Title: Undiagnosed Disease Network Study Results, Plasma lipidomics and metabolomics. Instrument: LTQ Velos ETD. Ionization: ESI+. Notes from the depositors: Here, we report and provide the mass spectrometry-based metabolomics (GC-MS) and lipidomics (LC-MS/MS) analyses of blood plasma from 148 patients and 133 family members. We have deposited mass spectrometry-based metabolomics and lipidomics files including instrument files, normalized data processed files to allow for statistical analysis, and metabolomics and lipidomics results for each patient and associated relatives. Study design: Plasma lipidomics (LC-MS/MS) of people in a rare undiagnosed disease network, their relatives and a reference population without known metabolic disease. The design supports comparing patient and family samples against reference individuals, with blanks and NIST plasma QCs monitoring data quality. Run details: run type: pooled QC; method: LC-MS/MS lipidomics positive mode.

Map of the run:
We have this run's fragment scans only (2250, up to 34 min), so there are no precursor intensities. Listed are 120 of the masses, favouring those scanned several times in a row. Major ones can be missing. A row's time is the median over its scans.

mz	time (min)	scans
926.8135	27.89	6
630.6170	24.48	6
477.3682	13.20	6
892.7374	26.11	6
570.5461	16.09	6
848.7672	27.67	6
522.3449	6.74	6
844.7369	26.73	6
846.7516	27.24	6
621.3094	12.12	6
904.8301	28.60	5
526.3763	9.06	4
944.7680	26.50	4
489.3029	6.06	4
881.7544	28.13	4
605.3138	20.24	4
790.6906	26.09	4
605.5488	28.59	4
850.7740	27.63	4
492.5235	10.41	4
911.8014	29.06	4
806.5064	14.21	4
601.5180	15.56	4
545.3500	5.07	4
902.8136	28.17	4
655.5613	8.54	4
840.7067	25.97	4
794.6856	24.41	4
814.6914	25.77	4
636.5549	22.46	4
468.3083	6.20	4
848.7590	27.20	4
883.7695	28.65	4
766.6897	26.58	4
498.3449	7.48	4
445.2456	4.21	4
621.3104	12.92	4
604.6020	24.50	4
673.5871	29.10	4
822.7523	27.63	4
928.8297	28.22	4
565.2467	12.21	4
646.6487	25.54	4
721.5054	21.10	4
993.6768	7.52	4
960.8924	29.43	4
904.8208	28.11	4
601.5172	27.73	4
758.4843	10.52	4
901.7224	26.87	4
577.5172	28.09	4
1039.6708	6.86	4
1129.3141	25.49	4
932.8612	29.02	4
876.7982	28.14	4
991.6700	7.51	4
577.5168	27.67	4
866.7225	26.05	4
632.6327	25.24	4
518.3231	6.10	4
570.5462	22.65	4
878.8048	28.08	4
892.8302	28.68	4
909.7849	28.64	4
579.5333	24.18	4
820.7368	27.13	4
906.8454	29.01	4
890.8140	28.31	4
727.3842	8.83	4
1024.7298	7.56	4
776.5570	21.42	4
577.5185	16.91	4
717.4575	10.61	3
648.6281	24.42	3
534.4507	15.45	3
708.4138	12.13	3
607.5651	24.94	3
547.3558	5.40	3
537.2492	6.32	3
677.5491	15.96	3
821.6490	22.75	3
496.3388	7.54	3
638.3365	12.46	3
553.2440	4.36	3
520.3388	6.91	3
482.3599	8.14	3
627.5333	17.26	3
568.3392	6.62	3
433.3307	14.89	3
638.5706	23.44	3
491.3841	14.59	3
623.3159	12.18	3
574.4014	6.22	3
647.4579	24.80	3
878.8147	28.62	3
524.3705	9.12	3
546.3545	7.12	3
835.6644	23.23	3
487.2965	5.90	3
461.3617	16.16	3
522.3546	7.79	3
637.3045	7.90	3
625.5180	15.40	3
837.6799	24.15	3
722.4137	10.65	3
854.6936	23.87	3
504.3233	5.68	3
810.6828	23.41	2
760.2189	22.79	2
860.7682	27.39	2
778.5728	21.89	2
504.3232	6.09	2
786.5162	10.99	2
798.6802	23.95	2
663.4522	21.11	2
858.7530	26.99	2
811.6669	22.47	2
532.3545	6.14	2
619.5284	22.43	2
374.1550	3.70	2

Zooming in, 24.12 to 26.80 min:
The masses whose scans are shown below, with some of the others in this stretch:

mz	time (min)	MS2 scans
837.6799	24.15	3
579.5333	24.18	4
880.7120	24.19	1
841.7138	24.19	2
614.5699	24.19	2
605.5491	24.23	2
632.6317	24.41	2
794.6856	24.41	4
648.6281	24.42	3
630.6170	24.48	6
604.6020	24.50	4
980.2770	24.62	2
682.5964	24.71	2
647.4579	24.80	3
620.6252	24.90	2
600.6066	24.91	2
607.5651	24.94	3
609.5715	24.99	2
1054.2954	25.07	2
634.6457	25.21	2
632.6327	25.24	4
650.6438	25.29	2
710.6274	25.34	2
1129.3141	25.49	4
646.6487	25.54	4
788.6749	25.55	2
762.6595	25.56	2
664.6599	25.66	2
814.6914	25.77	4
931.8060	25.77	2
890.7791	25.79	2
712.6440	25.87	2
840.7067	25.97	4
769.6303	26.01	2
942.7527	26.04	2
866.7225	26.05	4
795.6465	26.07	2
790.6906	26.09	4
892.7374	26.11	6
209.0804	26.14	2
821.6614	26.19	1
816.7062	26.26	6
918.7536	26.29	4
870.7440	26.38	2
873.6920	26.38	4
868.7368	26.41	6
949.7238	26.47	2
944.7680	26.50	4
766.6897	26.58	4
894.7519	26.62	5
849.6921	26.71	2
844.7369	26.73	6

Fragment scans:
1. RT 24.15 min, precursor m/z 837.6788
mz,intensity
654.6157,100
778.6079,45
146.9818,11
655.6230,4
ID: Probably SM 42:1;O2, C47H95N2O6P, as [M+Na]+.
Annotated peaks: 778.6079 = C44H86NNaO6P+; 146.9818 = C2H5NaO4P+

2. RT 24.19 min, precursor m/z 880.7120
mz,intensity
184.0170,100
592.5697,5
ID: Ion formula C52H99NO7P+; adduct and structure open. A better scan would help confirm this.

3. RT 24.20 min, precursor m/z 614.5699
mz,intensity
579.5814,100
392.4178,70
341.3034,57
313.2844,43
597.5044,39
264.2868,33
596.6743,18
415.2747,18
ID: Best ion formula, uncertain: C37H76NO5+.

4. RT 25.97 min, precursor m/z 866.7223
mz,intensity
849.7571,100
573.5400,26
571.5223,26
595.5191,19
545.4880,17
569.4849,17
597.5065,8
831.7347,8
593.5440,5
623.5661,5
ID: Ion formula C55H96NO6+; adduct and structure open. A better scan would help confirm this.

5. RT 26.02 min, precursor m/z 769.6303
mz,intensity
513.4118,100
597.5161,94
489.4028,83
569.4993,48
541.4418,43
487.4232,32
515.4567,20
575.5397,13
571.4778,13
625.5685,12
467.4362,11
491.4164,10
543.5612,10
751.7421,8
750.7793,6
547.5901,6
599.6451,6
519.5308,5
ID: Ion formula C47H86NaO6+; adduct and structure open. A better scan would help confirm this.

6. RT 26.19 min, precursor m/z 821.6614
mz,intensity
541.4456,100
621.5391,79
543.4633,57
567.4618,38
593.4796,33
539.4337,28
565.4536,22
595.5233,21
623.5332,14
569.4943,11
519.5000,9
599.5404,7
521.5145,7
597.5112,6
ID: Best ion formula, uncertain: C51H90NaO6+. A better scan would help confirm this.
Annotated peaks: 599.5404 = C40H71O3+; 597.5112 = C36H69O6+; 593.4796 = C36H65O6+; 569.4943 = C38H65O3+; 543.4633 = C32H63O6+

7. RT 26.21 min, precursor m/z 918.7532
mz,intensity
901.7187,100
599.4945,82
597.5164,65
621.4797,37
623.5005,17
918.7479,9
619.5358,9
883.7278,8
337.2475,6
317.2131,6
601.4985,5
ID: Ion formula C59H100NO6+; adduct and structure open.

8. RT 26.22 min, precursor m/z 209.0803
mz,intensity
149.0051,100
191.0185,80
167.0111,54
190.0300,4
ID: Best ion formula, uncertain: C11H13O4+. A better scan would help confirm this. Some main peaks are unassigned, so the spectrum may be mixed.

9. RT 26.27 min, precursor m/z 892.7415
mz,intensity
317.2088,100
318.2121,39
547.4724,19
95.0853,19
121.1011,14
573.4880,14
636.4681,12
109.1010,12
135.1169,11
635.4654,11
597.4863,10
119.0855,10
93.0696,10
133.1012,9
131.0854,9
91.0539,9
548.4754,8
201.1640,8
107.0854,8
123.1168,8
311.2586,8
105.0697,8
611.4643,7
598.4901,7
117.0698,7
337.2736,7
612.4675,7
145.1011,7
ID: Ion formula C57H98NO6+; adduct and structure open.

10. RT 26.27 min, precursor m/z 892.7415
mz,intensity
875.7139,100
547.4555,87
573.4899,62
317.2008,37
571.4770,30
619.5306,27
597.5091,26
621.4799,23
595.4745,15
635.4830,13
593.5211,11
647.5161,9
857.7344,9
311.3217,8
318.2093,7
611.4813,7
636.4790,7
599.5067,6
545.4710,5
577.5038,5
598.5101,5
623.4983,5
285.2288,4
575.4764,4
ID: Best ion formula, uncertain: C57H98NO6+. A better scan would help confirm this.
Annotated peaks: 875.7139 = C57H95O6+; 619.5306 = C39H71O5+; 597.5091 = C36H69O6+; 595.4745 = C39H63O4+; 571.4770 = C40H61NO+•; 545.4710 = C39H61O+

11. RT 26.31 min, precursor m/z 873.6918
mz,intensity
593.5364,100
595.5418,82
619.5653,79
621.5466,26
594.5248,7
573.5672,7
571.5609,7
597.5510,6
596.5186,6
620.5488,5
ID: Ion formula C55H94NaO6+; adduct and structure open. Class: Glycerolipids. A better scan would help confirm this.
Annotated peaks: 621.5466 = C39H73O5+

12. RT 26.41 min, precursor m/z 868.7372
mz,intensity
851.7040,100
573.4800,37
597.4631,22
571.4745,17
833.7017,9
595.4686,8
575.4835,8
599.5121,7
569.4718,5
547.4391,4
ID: Ion formula C55H98NO6+; adduct and structure open. A better scan would help confirm this.

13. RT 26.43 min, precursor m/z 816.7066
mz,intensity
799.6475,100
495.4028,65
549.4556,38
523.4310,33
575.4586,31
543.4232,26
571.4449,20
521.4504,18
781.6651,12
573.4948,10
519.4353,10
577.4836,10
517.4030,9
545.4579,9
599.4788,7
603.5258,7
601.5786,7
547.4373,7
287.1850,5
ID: Best ion formula, uncertain: C51H94NO6+.

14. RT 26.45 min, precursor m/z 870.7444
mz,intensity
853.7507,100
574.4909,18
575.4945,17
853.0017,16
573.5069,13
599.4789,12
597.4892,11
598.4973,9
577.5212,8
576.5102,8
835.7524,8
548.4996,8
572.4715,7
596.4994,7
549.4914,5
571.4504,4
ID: Ion formula C55H98NO6+; adduct and structure open. What was isolated is the M+2 isotope of that ion.

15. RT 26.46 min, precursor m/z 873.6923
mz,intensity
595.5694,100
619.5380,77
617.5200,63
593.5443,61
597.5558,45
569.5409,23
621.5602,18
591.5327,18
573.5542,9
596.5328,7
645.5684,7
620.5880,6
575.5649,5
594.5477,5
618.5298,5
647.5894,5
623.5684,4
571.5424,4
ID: Ion formula C55H94NaO6+; adduct and structure open. A better scan would help confirm this.

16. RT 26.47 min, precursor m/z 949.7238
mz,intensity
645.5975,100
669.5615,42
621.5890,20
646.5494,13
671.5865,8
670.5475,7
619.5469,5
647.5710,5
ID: Ion C61H98NaO6+, likely [M+Na]+ of C61H98O6; structure open. Class: Glycerolipids. A better scan would help confirm this.
Annotated peaks: 669.5615 = C47H73O2+; 647.5710 = C43H76NaO2+; 645.5975 = C46H77O+; 619.5469 = C43H71O2+

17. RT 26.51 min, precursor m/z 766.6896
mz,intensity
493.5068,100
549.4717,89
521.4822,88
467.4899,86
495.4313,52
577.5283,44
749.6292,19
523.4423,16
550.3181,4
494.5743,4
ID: Ion formula C47H92NO6+; adduct and structure open. A better scan would help confirm this.

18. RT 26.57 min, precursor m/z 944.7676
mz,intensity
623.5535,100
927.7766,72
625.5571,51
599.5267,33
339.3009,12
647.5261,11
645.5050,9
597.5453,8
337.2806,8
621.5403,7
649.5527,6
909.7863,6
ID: Appears at about the same time as scan 16, and the two masses fit one molecule, C61H98O6, as [M+Na]+ there and [M+NH4]+ here. That would make the ion C61H102NO6+.
Annotated peaks: 649.5527 = C44H73O3+; 647.5261 = C40H71O6+; 625.5571 = C42H73O3+; 623.5535 = C46H71+; 621.5403 = C46H69+; 597.5453 = C37H73O5+

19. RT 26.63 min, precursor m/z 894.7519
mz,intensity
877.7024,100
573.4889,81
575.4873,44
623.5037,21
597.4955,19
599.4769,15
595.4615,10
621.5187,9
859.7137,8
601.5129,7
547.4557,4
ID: Ion formula C57H100NO6+; adduct and structure open. A better scan would help confirm this.

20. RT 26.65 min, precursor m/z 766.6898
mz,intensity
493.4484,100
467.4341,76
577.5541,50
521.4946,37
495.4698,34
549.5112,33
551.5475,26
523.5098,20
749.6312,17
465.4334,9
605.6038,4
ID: Best ion formula, uncertain: C47H92NO6+. Class: Glycerolipids. A better scan would help confirm this.
Annotated peaks: 605.6038 = C44H77+; 577.5541 = C38H73O3+; 523.5098 = C34H67O3+; 521.4946 = C34H65O3+

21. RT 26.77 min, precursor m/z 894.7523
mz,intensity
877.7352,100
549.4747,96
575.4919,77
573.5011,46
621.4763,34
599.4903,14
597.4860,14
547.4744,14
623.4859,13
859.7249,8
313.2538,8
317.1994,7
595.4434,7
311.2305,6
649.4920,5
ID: Best ion formula, uncertain: C57H100NO6+. Class: Glycerolipids.
Annotated peaks: 621.4763 = C40H63NO4+•; 599.4903 = C38H65NO4+•; 597.4860 = C39H65O4+; 575.4919 = C36H65NO4+•; 573.5011 = C41H65O+; 549.4747 = C34H63NO4+•; 313.2538 = C22H33O+

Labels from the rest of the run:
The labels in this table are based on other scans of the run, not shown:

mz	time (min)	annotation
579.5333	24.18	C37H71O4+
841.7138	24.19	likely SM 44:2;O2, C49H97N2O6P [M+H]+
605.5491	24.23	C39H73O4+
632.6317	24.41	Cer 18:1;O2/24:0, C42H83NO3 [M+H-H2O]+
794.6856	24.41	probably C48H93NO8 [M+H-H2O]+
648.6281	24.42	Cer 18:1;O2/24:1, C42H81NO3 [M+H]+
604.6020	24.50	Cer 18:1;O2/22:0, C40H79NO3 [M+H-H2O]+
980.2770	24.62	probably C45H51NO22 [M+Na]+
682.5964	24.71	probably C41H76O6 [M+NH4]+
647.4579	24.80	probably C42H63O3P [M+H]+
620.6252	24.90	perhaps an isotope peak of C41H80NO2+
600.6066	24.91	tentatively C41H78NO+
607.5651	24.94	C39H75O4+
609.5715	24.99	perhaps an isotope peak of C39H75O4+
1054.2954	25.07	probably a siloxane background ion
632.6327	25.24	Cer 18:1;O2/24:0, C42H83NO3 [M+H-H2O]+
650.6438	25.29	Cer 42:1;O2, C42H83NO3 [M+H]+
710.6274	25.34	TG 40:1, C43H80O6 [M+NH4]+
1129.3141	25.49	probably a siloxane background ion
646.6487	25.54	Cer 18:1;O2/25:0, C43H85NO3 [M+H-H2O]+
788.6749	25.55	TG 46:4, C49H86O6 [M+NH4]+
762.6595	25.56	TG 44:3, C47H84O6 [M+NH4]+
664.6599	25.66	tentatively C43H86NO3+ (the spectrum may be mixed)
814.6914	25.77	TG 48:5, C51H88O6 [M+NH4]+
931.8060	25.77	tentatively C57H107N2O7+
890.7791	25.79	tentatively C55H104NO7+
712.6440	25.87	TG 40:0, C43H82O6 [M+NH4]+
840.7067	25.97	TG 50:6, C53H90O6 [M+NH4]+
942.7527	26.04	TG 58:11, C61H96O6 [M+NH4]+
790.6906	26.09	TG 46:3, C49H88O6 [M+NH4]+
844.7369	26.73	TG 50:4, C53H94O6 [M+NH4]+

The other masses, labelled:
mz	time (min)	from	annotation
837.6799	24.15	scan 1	likely SM 42:1;O2, C47H95N2O6P [M+Na]+
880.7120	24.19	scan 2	probably C52H99NO7P+
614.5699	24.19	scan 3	tentatively C37H76NO5+
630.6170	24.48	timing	probably [M+H-H2O]+ of the molecule that gives 648.6281 (Cer 18:1;O2/24:1)
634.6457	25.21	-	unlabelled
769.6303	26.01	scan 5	probably C47H86NaO6+
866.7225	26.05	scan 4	probably C55H96NO6+
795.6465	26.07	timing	probably [M+Na]+ of the molecule that gives 790.6906 (TG 46:3)
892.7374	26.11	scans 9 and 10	probably C57H98NO6+
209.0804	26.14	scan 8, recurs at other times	tentatively C11H13O4+ (the spectrum may be mixed) (perhaps background, or a peak's tail)
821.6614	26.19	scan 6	tentatively C51H90NaO6+
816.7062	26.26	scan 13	tentatively C51H94NO6+
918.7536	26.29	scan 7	probably C59H100NO6+
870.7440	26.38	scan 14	perhaps an isotope peak of C55H98NO6+
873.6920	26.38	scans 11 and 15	probably C55H94NaO6+
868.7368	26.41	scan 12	probably C55H98NO6+
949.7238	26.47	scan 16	probably C61H98O6 [M+Na]+
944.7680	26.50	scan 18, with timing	probably [M+NH4]+ of the molecule that gives 949.7238 (C61H98O6)
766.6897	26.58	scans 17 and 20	probably C47H92NO6+
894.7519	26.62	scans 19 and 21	probably C57H100NO6+
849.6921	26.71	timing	probably [M+Na]+ of the molecule that gives 844.7369 (TG 50:4)

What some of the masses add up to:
- At 24.42 min, 2 masses probably come from one molecule, Cer 18:1;O2/24:1 (C42H81NO3): 648.6281 [M+H]+ and 630.6170 [M+H-H2O]+.
- At 26.09 min, 2 masses probably come from one molecule, TG 46:3 (C49H88O6): 790.6906 [M+NH4]+ and 795.6465 [M+Na]+.
- At 26.47 min, 2 masses probably come from one molecule, C61H98O6: 949.7238 [M+Na]+ and 944.7680 [M+NH4]+.
- At 26.73 min, 2 masses probably come from one molecule, TG 50:4 (C53H94O6): 844.7369 [M+NH4]+ and 849.6921 [M+Na]+.